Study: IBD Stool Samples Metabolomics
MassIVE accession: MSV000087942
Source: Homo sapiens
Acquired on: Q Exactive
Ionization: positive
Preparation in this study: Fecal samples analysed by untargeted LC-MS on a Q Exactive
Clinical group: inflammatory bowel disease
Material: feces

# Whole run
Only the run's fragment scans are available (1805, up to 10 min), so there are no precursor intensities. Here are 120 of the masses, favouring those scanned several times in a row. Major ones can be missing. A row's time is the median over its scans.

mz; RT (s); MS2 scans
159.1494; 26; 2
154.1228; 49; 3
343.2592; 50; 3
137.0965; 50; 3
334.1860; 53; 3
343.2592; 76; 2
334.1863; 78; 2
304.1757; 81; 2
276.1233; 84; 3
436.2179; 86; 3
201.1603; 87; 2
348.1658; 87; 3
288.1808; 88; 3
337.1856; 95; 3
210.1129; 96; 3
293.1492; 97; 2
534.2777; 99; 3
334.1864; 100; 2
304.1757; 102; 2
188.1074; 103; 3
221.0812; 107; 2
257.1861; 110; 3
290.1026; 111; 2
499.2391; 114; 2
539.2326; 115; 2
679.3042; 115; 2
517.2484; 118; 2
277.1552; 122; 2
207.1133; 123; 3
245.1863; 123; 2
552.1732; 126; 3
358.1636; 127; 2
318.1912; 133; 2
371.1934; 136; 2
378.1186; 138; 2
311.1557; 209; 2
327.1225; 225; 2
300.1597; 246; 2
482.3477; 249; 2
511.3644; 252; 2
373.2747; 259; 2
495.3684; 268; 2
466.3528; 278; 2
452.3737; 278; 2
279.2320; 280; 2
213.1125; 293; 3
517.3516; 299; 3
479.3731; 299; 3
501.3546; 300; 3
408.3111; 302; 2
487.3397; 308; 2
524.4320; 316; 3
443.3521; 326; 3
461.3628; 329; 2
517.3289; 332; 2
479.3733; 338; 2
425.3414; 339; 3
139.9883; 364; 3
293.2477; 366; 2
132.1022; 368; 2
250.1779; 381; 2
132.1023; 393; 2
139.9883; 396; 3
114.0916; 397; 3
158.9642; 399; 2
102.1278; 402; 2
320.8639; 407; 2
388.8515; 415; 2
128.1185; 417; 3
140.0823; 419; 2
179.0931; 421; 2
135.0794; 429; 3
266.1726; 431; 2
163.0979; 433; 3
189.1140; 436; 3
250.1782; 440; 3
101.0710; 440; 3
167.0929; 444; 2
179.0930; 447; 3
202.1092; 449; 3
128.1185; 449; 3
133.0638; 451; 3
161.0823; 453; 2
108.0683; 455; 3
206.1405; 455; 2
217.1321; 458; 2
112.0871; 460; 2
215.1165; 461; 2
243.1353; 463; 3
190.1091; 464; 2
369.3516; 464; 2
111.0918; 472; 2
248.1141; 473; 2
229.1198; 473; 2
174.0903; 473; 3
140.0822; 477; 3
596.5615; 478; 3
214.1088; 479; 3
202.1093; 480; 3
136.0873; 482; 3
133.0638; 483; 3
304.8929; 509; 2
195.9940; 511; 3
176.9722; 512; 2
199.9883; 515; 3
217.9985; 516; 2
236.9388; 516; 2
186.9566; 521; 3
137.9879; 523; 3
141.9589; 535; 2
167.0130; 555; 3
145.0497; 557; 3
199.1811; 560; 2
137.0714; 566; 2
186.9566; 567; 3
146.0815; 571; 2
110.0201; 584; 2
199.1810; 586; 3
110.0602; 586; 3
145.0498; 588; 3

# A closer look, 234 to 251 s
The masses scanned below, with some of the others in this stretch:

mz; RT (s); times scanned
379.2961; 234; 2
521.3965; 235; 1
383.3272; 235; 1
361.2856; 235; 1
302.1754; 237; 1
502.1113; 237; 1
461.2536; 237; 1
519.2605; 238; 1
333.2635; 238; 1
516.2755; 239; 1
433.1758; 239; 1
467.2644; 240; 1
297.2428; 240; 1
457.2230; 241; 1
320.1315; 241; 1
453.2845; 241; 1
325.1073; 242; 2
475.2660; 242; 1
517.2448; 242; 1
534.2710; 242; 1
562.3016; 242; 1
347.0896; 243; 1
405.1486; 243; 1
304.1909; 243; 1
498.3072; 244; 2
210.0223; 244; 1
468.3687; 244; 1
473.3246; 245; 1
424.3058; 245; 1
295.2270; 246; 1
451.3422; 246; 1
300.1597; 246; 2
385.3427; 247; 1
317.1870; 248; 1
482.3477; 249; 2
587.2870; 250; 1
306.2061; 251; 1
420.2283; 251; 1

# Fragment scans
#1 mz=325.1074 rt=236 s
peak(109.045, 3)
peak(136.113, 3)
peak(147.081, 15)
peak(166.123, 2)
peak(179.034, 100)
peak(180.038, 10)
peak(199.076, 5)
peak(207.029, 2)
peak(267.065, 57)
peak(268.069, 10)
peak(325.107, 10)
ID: Ion C19H17O5+, likely [M+H]+ of C19H16O5; structure open.
Peaks: 325.107 C19H17O5+ precursor | 267.065 C16H11O4+ (loss of C3H6O) | 199.076 C13H11O2+ (loss of C6H6O3) | 179.034 C9H7O4+ (loss of C10H10O) | 147.081 C10H11O+ (loss of C9H6O4)
Structure candidates for C19H16O5 [M+H]+, most likely first: 6-hydroxywarfarin, CC(=O)CC(c1ccccc1)c1c(O)c2cc(O)ccc2oc1=O 0.46 | 7-Hydroxywarfarin, CC(=O)CC(c1ccccc1)c1c(O)c2ccc(O)cc2oc1=O 0.25 | R-8-Hydroxywarfarin, CC(=O)CC(c1ccccc1)c1c(O)c2cccc(O)c2oc1=O 0.17 | none of these 0.12

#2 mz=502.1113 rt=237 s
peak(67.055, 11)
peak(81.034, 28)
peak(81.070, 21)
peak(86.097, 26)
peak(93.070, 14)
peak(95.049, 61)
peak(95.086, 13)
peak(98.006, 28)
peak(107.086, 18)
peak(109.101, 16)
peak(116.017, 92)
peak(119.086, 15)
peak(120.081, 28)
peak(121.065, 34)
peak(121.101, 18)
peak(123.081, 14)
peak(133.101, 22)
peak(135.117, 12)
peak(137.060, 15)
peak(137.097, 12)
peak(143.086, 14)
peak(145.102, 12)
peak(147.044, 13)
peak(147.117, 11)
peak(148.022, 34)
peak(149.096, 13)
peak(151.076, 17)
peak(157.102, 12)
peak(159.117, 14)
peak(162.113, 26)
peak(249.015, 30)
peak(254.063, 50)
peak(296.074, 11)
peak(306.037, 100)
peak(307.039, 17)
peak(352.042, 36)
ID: Small ions: 162.113 C7H16NO3+, 159.117 C12H15+, 157.102 C12H13+, 149.096 C10H13O+, 147.117 C11H15+, 145.102 C11H13+, 143.086 C11H11+, 137.097 C9H13O+, 137.060 C8H9O2+, 135.117 C10H15+, 133.101 C10H13+, 123.081 C8H11O+, 121.101 C9H13+, 121.065 C8H9O+, 120.081 C8H10N+, 119.086 C9H11+, 109.101 C8H13+, 107.086 C8H11+, 95.086 C7H11+, 95.049 C6H7O+, 93.070 C7H9+, 86.097 C5H12N+, 81.070 C6H9+, 81.034 C5H5O+, 67.055 C5H7+. Often a marker: 120.081 (phenylalanine immonium), 86.097 (leucine or isoleucine immonium); isomers are possible.

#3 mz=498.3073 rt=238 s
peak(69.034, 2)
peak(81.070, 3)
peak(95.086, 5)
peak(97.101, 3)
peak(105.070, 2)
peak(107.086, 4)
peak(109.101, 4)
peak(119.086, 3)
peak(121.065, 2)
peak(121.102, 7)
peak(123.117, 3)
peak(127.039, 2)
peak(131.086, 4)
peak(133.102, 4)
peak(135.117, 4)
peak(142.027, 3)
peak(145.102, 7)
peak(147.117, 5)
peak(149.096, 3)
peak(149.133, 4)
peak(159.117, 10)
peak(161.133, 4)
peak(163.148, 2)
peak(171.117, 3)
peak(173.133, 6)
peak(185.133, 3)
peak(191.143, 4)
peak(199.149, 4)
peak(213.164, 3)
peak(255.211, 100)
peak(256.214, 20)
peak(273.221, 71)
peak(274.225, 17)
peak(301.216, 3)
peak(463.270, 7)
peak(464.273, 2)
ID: Ion C26H44NO8+, likely [M+NH4]+ of C26H40O8; structure open.
Peaks: 463.270 C26H39O7+ (loss of H2O + NH3) | 273.221 C19H29O+ | 255.211 C19H27+ | 199.149 C15H19+ | 191.143 C13H19O+ | 173.133 C13H17+ | 159.117 C12H15+ | 149.133 C11H17+ | 147.117 C11H15+ | 145.102 C11H13+ | 121.102 C9H13+ | 109.101 C8H13+ | 95.086 C7H11+

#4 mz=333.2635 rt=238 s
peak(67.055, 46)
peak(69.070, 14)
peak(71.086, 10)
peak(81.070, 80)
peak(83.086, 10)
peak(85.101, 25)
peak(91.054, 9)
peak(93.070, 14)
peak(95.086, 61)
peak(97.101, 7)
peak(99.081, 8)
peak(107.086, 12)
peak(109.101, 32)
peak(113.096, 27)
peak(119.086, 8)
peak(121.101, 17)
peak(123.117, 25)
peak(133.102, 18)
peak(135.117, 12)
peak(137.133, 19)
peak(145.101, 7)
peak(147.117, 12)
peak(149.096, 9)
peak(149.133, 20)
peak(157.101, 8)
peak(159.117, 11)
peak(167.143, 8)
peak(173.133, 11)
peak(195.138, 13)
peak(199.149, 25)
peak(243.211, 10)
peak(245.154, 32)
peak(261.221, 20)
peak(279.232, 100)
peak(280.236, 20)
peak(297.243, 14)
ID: Ion C18H37O5+, likely [M+H]+ of C18H36O5; structure open. Likely class: Fatty Acyls.
Peaks: 297.243 C18H33O3+ (loss of 2 H2O) | 279.232 C18H31O2+ (loss of 3 H2O) | 261.221 C18H29O+ | 243.211 C18H27+ | 173.133 C13H17+ | 167.143 C11H19O+ | 159.117 C12H15+ | 157.101 C12H13+ | 149.133 C11H17+ | 149.096 C10H13O+ | 147.117 C11H15+ | 145.101 C11H13+ | 137.133 C10H17+ | 135.117 C10H15+ | 133.102 C10H13+ | 123.117 C9H15+ | 121.101 C9H13+ | 119.086 C9H11+ | 113.096 C7H13O+ | 109.101 C8H13+ | 107.086 C8H11+ | 99.081 C6H11O+ | 97.101 C7H13+ | 95.086 C7H11+ | 93.070 C7H9+ | 91.054 C7H7+ | 85.101 C6H13+ | 83.086 C6H11+ | 81.070 C6H9+ | 71.086 C5H11+ | 69.070 C5H9+ | 67.055 C5H7+
Structure candidates for C18H36O5 [M+H]+, most likely first: CCCCCC(O)C(O)CC(O)CCCCCCCCC(=O)O (in silico) 0.05 | 9,10,13-trihydroxystearic acid, CCCCCC(O)CCC(O)C(O)CCCCCCCC(=O)O 0.04 | 9,12,13-trihydroxyoctadecanoic acid, CCCCCC(O)C(O)CCC(O)CCCCCCCC(=O)O (in silico) 0.03 | none of these 0.88

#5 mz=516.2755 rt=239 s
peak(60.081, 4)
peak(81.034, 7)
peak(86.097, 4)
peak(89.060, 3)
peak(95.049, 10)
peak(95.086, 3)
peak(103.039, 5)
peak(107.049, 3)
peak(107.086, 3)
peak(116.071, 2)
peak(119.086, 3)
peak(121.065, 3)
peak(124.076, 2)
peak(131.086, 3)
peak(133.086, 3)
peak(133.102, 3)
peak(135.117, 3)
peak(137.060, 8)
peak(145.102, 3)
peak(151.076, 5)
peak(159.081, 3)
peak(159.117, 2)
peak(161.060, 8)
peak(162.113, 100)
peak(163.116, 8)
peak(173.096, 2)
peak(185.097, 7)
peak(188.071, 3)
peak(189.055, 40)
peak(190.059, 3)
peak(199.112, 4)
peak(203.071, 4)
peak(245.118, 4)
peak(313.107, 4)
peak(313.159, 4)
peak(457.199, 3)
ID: Formula candidates: C32H38NO5+, score 0.69. Assuming C32H38NO5+: assigned product ions: 313.159 C23H21O+, 245.118 C15H17O3+, 203.071 C12H11O3+, 189.055 C11H9O3+, 185.097 C13H13O+, 162.113 C7H16NO3+, 161.060 C10H9O2+, 151.076 C9H11O2+, 137.060 C8H9O2+, 103.039 C4H7O3+, 95.049 C6H7O+, 81.034 C5H5O+, 60.081 C3H10N+.

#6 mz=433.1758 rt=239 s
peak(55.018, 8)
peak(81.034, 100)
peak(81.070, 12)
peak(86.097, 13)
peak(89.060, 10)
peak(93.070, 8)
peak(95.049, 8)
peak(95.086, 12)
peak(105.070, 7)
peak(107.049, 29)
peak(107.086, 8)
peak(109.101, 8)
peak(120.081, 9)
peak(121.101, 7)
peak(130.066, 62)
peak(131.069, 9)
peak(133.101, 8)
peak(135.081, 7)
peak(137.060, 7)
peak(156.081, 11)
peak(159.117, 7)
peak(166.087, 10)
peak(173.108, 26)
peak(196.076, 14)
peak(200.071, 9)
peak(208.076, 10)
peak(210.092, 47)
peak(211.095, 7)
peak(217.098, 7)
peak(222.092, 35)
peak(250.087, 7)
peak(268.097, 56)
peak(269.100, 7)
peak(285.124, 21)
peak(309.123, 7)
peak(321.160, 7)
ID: Formula candidates: C25H25N2O5+, score 0.66. If right, neutral C25H24N2O5, [M+H]+. Assuming C25H25N2O5+: assigned ions: 321.160 C20H21N2O2+, 309.123 C18H17N2O3+, 285.124 C16H17N2O3+, 268.097 C16H14NO3+, 250.087 C16H12NO2+, 222.092 C15H12NO+, 217.098 C12H13N2O2+, 210.092 C14H12NO+, 208.076 C14H10NO+, 200.071 C12H10NO2+, 196.076 C13H10NO+, 173.108 C11H13N2+, 166.087 C9H12NO2+, 159.117 C12H15+, 156.081 C11H10N+, 137.060 C8H9O2+, 135.081 C9H11O+, 133.101 C10H13+, 130.066 C9H8N+, 121.101 C9H13+, 120.081 C8H10N+, 109.101 C8H13+, 107.086 C8H11+, 107.049 C7H7O+, 105.070 C8H9+, 95.086 C7H11+, 95.049 C6H7O+, 93.070 C7H9+, 86.097 C5H12N+, 81.070 C6H9+, 81.034 C5H5O+, 55.018 C3H3O+.

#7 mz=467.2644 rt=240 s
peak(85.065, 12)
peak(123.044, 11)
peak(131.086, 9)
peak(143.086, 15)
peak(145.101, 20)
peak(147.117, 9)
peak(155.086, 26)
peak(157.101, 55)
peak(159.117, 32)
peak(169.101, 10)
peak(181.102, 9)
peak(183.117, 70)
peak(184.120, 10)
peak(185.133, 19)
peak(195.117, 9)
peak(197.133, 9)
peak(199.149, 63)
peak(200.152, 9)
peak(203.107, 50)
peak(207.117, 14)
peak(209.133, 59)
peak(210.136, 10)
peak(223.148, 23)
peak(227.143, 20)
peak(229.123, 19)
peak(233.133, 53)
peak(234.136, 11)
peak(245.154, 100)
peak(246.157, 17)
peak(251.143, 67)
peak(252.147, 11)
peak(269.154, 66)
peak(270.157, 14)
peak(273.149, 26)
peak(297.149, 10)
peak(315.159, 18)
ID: Ion C25H39O8+, likely [M+H]+ of C25H38O8; structure open.
Peaks: 273.149 C17H21O3+ (loss of C8H18O5) | 251.143 C18H19O+ | 245.154 C16H21O2+ | 233.133 C18H17+ | 229.123 C15H17O2+ | 227.143 C16H19O+ | 223.148 C17H19+ | 209.133 C16H17+ | 207.117 C16H15+ | 203.107 C13H15O2+ | 199.149 C15H19+ | 197.133 C15H17+ | 195.117 C15H15+ | 185.133 C14H17+ | 183.117 C14H15+ | 181.102 C14H13+ | 169.101 C13H13+ | 159.117 C12H15+ | 157.101 C12H13+ | 155.086 C12H11+ | 147.117 C11H15+ | 145.101 C11H13+ | 143.086 C11H11+ | 131.086 C10H11+ | 123.044 C7H7O2+ | 85.065 C5H9O+

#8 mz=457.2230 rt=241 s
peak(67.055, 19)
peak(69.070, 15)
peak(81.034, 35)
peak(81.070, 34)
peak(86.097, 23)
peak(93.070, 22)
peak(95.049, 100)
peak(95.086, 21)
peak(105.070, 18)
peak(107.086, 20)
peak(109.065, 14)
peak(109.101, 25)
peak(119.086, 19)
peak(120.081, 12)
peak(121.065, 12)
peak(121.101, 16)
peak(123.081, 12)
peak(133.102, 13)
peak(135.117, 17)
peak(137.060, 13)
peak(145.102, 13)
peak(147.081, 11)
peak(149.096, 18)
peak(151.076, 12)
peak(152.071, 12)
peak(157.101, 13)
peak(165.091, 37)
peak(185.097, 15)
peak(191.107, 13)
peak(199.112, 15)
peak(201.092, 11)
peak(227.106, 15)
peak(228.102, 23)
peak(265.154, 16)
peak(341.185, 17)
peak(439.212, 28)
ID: Precursor loses H2O to 439.212. Small ions: 165.091 C10H13O2+, 157.101 C12H13+, 152.071 C8H10NO2+, 151.076 C9H11O2+, 149.096 C10H13O+, 145.102 C11H13+, 137.060 C8H9O2+, 135.117 C10H15+, 133.102 C10H13+, 123.081 C8H11O+, 121.101 C9H13+, 121.065 C8H9O+, 120.081 C8H10N+, 119.086 C9H11+, 109.101 C8H13+, 109.065 C7H9O+, 107.086 C8H11+, 105.070 C8H9+, 95.086 C7H11+, 95.049 C6H7O+, 93.070 C7H9+, 86.097 C5H12N+, 81.070 C6H9+, 81.034 C5H5O+, 69.070 C5H9+, 67.055 C5H7+. Often a marker: 86.097 (leucine or isoleucine immonium); isomers are possible.

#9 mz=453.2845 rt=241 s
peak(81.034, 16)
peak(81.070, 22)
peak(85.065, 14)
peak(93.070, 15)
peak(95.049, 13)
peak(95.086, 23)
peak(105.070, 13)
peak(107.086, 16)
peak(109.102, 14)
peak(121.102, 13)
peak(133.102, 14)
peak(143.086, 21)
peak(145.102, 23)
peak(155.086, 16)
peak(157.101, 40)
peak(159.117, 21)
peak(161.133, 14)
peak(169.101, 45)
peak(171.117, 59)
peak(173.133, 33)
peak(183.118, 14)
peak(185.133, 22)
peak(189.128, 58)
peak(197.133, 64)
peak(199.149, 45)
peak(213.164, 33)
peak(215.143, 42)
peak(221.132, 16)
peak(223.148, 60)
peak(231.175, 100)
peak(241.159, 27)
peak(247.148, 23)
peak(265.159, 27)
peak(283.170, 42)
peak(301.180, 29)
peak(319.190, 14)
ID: Ion C25H41O7+, likely [M+H]+ of C25H40O7; structure open.
Peaks: 319.190 C19H27O4+ (loss of C6H14O3) | 247.148 C19H19+ | 241.159 C17H21O+ | 231.175 C16H23O+ | 223.148 C17H19+ | 221.132 C17H17+ | 215.143 C15H19O+ | 213.164 C16H21+ | 199.149 C15H19+ | 197.133 C15H17+ | 189.128 C13H17O+ | 185.133 C14H17+ | 183.118 C14H15+ | 173.133 C13H17+ | 171.117 C13H15+ | 169.101 C13H13+ | 161.133 C12H17+ | 159.117 C12H15+ | 157.101 C12H13+ | 155.086 C12H11+ | 145.102 C11H13+ | 143.086 C11H11+ | 133.102 C10H13+ | 121.102 C9H13+ | 109.102 C8H13+ | 107.086 C8H11+ | 105.070 C8H9+ | 95.086 C7H11+ | 95.049 C6H7O+ | 93.070 C7H9+ | 85.065 C5H9O+ | 81.070 C6H9+ | 81.034 C5H5O+
Structure candidates for C25H40O7 [M+H]+, most likely first: CCC(C)(C)C(=O)OC1CC(CO)C=C2C=CC(C)C(CCC(O)CC(O)CC(=O)O)C21 0.20 | CCC(C)(C)C(=O)OC1CC(C)C(O)C2=CC(O)C(C)C(CCC3CC(O)CC(=O)O3)C21 0.09 | none of these 0.71

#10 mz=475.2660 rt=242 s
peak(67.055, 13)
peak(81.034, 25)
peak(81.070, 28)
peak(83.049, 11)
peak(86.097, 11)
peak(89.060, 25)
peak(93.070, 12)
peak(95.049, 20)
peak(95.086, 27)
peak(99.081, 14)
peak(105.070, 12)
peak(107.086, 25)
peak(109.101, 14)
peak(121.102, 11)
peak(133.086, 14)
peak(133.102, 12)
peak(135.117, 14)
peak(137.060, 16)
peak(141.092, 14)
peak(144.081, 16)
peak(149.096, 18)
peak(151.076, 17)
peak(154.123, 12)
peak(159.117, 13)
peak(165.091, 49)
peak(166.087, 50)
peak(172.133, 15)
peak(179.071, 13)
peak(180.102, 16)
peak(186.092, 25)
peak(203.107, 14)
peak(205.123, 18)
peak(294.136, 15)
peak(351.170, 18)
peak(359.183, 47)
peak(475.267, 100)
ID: Comes out with scan 9, and together they fit one molecule, C25H40O7, as [M+H]+ there and [M+Na]+ here. From this scan alone: Small ions: 172.133 C9H18NO2+, 166.087 C9H12NO2+, 159.117 C12H15+, 154.123 C9H16NO+, 151.076 C9H11O2+, 149.096 C10H13O+, 144.081 C10H10N+, 141.092 C8H13O2+, 137.060 C8H9O2+, 135.117 C10H15+, 133.102 C10H13+, 133.086 C6H13O3+, 121.102 C9H13+, 109.101 C8H13+, 107.086 C8H11+, 105.070 C8H9+, 99.081 C6H11O+, 95.086 C7H11+, 95.049 C6H7O+, 93.070 C7H9+, 89.060 C4H9O2+, 86.097 C5H12N+, 83.049 C5H7O+, 81.070 C6H9+, 81.034 C5H5O+, 67.055 C5H7+. Often a marker: 133.086 (polyethylene glycol unit), 89.060 (polyethylene glycol unit), 86.097 (leucine or isoleucine immonium); isomers are possible. Formula candidates: C22H39N2O9+, score 0.29.

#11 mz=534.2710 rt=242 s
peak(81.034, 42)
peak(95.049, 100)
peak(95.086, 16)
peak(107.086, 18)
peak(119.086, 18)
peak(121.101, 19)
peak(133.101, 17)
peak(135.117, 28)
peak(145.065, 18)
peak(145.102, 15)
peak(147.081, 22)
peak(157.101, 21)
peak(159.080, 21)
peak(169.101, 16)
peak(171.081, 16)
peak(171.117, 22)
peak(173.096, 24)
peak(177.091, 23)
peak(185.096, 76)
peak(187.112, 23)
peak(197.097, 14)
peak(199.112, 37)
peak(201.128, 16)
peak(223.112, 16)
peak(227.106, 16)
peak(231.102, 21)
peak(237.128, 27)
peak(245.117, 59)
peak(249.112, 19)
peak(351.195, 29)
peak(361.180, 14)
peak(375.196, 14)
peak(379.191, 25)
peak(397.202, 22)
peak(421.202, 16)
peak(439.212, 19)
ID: Ion C28H40NO9+, likely [M+NH4]+ of C28H36O9; structure open.
Peaks: 439.212 C26H31O6+ | 421.202 C26H29O5+ | 397.202 C24H29O5+ (loss of C4H11NO4) | 375.196 C25H27O3+ | 351.195 C23H27O3+ (loss of C5H13NO6) | 249.112 C14H17O4+ | 245.117 C15H17O3+ | 237.128 C17H17O+ | 231.102 C14H15O3+ | 227.106 C15H15O2+ | 223.112 C16H15O+ | 201.128 C14H17O+ | 199.112 C14H15O+ | 197.097 C14H13O+ | 187.112 C13H15O+ | 185.096 C13H13O+ | 177.091 C11H13O2+ | 173.096 C12H13O+ | 171.117 C13H15+ | 171.081 C12H11O+ | 169.101 C13H13+ | 159.080 C11H11O+ | 157.101 C12H13+ | 147.081 C10H11O+ | 145.102 C11H13+ | 145.065 C10H9O+ | 135.117 C10H15+ | 133.101 C10H13+ | 121.101 C9H13+ | 119.086 C9H11+ | 107.086 C8H11+ | 95.086 C7H11+ | 95.049 C6H7O+ | 81.034 C5H5O+

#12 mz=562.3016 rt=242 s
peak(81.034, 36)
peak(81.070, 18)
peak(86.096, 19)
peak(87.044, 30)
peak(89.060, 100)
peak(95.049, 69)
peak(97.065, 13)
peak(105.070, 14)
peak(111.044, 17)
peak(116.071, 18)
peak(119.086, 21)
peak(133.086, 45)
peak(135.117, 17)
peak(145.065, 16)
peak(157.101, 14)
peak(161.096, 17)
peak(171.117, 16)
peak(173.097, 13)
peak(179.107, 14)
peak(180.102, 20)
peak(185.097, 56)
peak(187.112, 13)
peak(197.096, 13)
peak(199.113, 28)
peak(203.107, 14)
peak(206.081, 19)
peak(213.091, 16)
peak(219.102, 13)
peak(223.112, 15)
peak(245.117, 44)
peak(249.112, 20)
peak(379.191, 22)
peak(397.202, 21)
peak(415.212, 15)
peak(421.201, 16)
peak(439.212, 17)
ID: Ion formula probably C30H44NO9+.
Peaks: 415.212 C24H31O6+ (loss of C6H13NO3) | 397.202 C24H29O5+ (loss of C6H15NO4) | 249.112 C14H17O4+ | 245.117 C15H17O3+ | 223.112 C16H15O+ | 219.102 C13H15O3+ | 213.091 C14H13O2+ | 206.081 C11H12NO3+ | 203.107 C13H15O2+ | 199.113 C14H15O+ | 197.096 C14H13O+ | 187.112 C13H15O+ | 185.097 C13H13O+ | 180.102 C10H14NO2+ | 179.107 C11H15O2+ | 173.097 C12H13O+ | 171.117 C13H15+ | 161.096 C11H13O+ | 157.101 C12H13+ | 145.065 C10H9O+ | 135.117 C10H15+ | 133.086 C6H13O3+ | 119.086 C9H11+ | 111.044 C6H7O2+ | 105.070 C8H9+ | 97.065 C6H9O+ | 95.049 C6H7O+ | 89.060 C4H9O2+ | 87.044 C4H7O2+ | 81.070 C6H9+ | 81.034 C5H5O+

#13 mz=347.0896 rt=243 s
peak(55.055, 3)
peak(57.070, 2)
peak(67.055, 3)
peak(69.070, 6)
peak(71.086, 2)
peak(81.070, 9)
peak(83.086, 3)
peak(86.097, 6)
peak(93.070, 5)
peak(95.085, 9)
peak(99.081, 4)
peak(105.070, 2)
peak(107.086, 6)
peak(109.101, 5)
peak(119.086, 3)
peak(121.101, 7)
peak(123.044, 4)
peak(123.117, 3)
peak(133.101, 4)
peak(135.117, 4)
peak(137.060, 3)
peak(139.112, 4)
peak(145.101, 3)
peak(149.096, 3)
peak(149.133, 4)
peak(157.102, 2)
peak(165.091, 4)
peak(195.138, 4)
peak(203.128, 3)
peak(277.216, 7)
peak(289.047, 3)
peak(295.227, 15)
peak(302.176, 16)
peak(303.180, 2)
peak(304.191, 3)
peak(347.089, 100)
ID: Comes out with scan 1, and the two masses fit one molecule, C19H16O5, as [M+H]+ there and [M+Na]+ here. From this scan alone: Small ions: 157.102 C12H13+, 149.133 C11H17+, 149.096 C10H13O+, 145.101 C11H13+, 139.112 C9H15O+, 137.060 C8H9O2+, 135.117 C10H15+, 133.101 C10H13+, 123.117 C9H15+, 123.044 C7H7O2+, 121.101 C9H13+, 119.086 C9H11+, 109.101 C8H13+, 107.086 C8H11+, 105.070 C8H9+, 99.081 C6H11O+, 95.085 C7H11+, 93.070 C7H9+, 86.097 C5H12N+, 83.086 C6H11+, 81.070 C6H9+, 71.086 C5H11+, 69.070 C5H9+, 67.055 C5H7+, 57.070 C4H9+, 55.055 C4H7+. Often a marker: 86.097 (leucine or isoleucine immonium); isomers are possible.

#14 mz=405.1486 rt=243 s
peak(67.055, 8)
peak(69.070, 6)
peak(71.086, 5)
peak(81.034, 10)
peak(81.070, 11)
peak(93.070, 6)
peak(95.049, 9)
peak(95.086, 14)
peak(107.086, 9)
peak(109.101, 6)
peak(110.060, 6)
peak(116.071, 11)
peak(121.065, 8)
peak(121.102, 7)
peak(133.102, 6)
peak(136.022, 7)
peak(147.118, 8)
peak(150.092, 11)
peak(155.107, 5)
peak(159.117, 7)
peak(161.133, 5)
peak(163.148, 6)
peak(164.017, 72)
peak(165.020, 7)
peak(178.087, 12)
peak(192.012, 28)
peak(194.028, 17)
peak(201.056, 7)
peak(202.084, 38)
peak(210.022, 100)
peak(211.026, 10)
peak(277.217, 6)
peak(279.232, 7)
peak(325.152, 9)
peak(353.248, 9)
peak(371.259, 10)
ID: Small ions: 163.148 C12H19+, 161.133 C12H17+, 159.117 C12H15+, 155.107 C9H15O2+, 150.092 C9H12NO+, 147.118 C11H15+, 133.102 C10H13+, 121.102 C9H13+, 121.065 C8H9O+, 116.071 C5H10NO2+, 110.060 C6H8NO+, 109.101 C8H13+, 107.086 C8H11+, 95.086 C7H11+, 95.049 C6H7O+, 93.070 C7H9+, 81.070 C6H9+, 81.034 C5H5O+, 71.086 C5H11+, 69.070 C5H9+, 67.055 C5H7+. Formula candidates: C20H25N2O5S+, score 0.35.

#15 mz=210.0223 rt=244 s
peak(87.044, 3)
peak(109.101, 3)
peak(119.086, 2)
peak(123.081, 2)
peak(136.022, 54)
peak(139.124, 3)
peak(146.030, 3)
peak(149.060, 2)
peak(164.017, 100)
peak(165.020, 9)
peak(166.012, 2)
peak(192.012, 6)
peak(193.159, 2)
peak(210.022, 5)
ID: Ion C9H8NO3S+, likely [M+H]+ of C9H7NO3S; structure open.
Peaks: 210.022 C9H8NO3S+ precursor | 192.012 C9H6NO2S+ (loss of H2O) | 164.017 C8H6NOS+ (loss of CH2O2) | 136.022 C7H6NS+ (loss of C2H2O3)
Structure candidates for C9H7NO3S [M+H]+, most likely first: 2-(2-oxo-1,3-benzothiazol-3-yl)acetic acid, O=C(O)Cn1c(=O)sc2ccccc21 0.17 | 2-(2-thiophen-2-yl-1,3-oxazol-4-yl)acetic acid, O=C(O)Cc1coc(-c2cccs2)n1 0.09 | none of these 0.74

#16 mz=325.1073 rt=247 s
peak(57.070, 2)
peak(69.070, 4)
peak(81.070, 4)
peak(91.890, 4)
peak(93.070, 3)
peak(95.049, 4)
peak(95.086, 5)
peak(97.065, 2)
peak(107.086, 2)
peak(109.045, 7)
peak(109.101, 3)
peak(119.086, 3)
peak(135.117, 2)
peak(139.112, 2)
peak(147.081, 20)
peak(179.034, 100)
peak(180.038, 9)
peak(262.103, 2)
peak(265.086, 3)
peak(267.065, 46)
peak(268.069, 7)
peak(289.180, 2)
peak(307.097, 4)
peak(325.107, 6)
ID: The ion is C19H17O5+. Likely class: Coumarins and derivatives.
Peaks: 325.107 C19H17O5+ precursor | 267.065 C16H11O4+ (loss of C3H6O) | 179.034 C9H7O4+ (loss of C10H10O) | 147.081 C10H11O+ (loss of C9H6O4) | 95.086 C7H11+ | 81.070 C6H9+

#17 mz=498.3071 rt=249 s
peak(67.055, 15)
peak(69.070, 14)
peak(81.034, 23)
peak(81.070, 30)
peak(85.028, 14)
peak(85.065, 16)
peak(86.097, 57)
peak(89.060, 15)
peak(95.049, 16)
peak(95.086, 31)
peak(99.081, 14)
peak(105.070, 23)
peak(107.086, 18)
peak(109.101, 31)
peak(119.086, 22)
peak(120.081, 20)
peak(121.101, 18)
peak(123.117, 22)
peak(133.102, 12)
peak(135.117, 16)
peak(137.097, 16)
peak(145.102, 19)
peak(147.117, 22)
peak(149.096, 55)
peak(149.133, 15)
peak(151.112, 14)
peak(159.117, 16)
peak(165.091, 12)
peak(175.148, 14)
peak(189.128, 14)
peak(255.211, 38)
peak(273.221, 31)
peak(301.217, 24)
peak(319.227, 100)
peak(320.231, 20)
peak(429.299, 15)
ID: Ion formula probably C26H44NO8+.
Peaks: 319.227 C20H31O3+ (loss of C6H13NO5) | 301.217 C20H29O2+ (loss of C6H15NO6) | 273.221 C19H29O+ | 255.211 C19H27+ | 189.128 C13H17O+ | 175.148 C13H19+ | 165.091 C10H13O2+ | 159.117 C12H15+ | 151.112 C10H15O+ | 149.133 C11H17+ | 149.096 C10H13O+ | 147.117 C11H15+ | 145.102 C11H13+ | 137.097 C9H13O+ | 135.117 C10H15+ | 133.102 C10H13+ | 123.117 C9H15+ | 121.101 C9H13+ | 119.086 C9H11+ | 109.101 C8H13+ | 107.086 C8H11+ | 105.070 C8H9+ | 99.081 C6H11O+ | 95.086 C7H11+ | 95.049 C6H7O+ | 89.060 C4H9O2+ | 85.065 C5H9O+ | 85.028 C4H5O2+ | 81.070 C6H9+ | 81.034 C5H5O+ | 69.070 C5H9+ | 67.055 C5H7+

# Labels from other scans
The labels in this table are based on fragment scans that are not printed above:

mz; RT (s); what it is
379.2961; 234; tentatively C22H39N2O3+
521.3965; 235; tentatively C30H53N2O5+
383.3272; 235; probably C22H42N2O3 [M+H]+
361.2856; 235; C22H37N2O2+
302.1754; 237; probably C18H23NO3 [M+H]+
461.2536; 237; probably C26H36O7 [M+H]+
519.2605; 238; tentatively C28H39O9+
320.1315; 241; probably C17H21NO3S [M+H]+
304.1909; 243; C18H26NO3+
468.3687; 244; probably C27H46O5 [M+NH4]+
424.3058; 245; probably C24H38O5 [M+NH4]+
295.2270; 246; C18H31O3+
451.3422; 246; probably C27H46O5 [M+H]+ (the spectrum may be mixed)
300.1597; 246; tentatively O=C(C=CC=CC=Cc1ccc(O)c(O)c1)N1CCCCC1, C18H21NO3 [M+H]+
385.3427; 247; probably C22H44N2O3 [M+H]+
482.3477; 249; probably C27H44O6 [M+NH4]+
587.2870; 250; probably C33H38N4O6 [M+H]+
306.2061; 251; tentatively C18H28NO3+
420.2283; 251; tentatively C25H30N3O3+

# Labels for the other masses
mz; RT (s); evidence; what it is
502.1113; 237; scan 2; unknown
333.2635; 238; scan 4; probably C18H36O5 [M+H]+
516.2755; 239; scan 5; unknown
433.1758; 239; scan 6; unknown
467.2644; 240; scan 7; probably C25H38O8 [M+H]+
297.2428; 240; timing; probably [M+H-2H2O]+ of the molecule that gives 333.2635 (C18H36O5)
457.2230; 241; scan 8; unknown
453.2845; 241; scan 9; probably C25H40O7 [M+H]+
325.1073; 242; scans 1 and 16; probably C19H16O5 [M+H]+
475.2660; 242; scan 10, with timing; probably [M+Na]+ of the molecule that gives 453.2845 (C25H40O7)
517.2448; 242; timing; probably [M+H]+ of the molecule that gives 534.2710 (C28H36O9)
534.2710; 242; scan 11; probably C28H36O9 [M+NH4]+
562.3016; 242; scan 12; tentatively C30H44NO9+
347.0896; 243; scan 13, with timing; probably [M+Na]+ of the molecule that gives 325.1073 (C19H16O5)
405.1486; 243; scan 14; unknown
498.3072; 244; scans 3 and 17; probably C26H40O8 [M+NH4]+
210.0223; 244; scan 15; probably C9H7NO3S [M+H]+
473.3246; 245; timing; probably [M+Na]+ of the molecule that gives 451.3422 (C27H46O5)
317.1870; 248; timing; probably [M+NH4]+ of the molecule that gives 300.1597 (tentatively O=C(C=CC=CC=Cc1ccc(O)c(O)c1)N1CCCCC1)

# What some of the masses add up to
- At 238 s, 2 masses probably come from one molecule, C18H36O5: 333.2635 [M+H]+ and 297.2428 [M+H-2H2O]+.
- At 241 s, 2 masses probably come from one molecule, C25H40O7: 453.2845 [M+H]+ and 475.2660 [M+Na]+.
- At 242 s, 2 masses probably come from one molecule, C19H16O5: 325.1073 [M+H]+ and 347.0896 [M+Na]+.
- At 242 s, 2 masses probably come from one molecule, C28H36O9: 534.2710 [M+NH4]+ and 517.2448 [M+H]+.
- At 246 s, 2 masses probably come from one molecule, C27H46O5: 451.3422 [M+H]+ and 473.3246 [M+Na]+.
- At 246 s, 2 masses probably come from one molecule, tentatively O=C(C=CC=CC=Cc1ccc(O)c(O)c1)N1CCCCC1 (C18H21NO3): 300.1597 [M+H]+ and 317.1870 [M+NH4]+.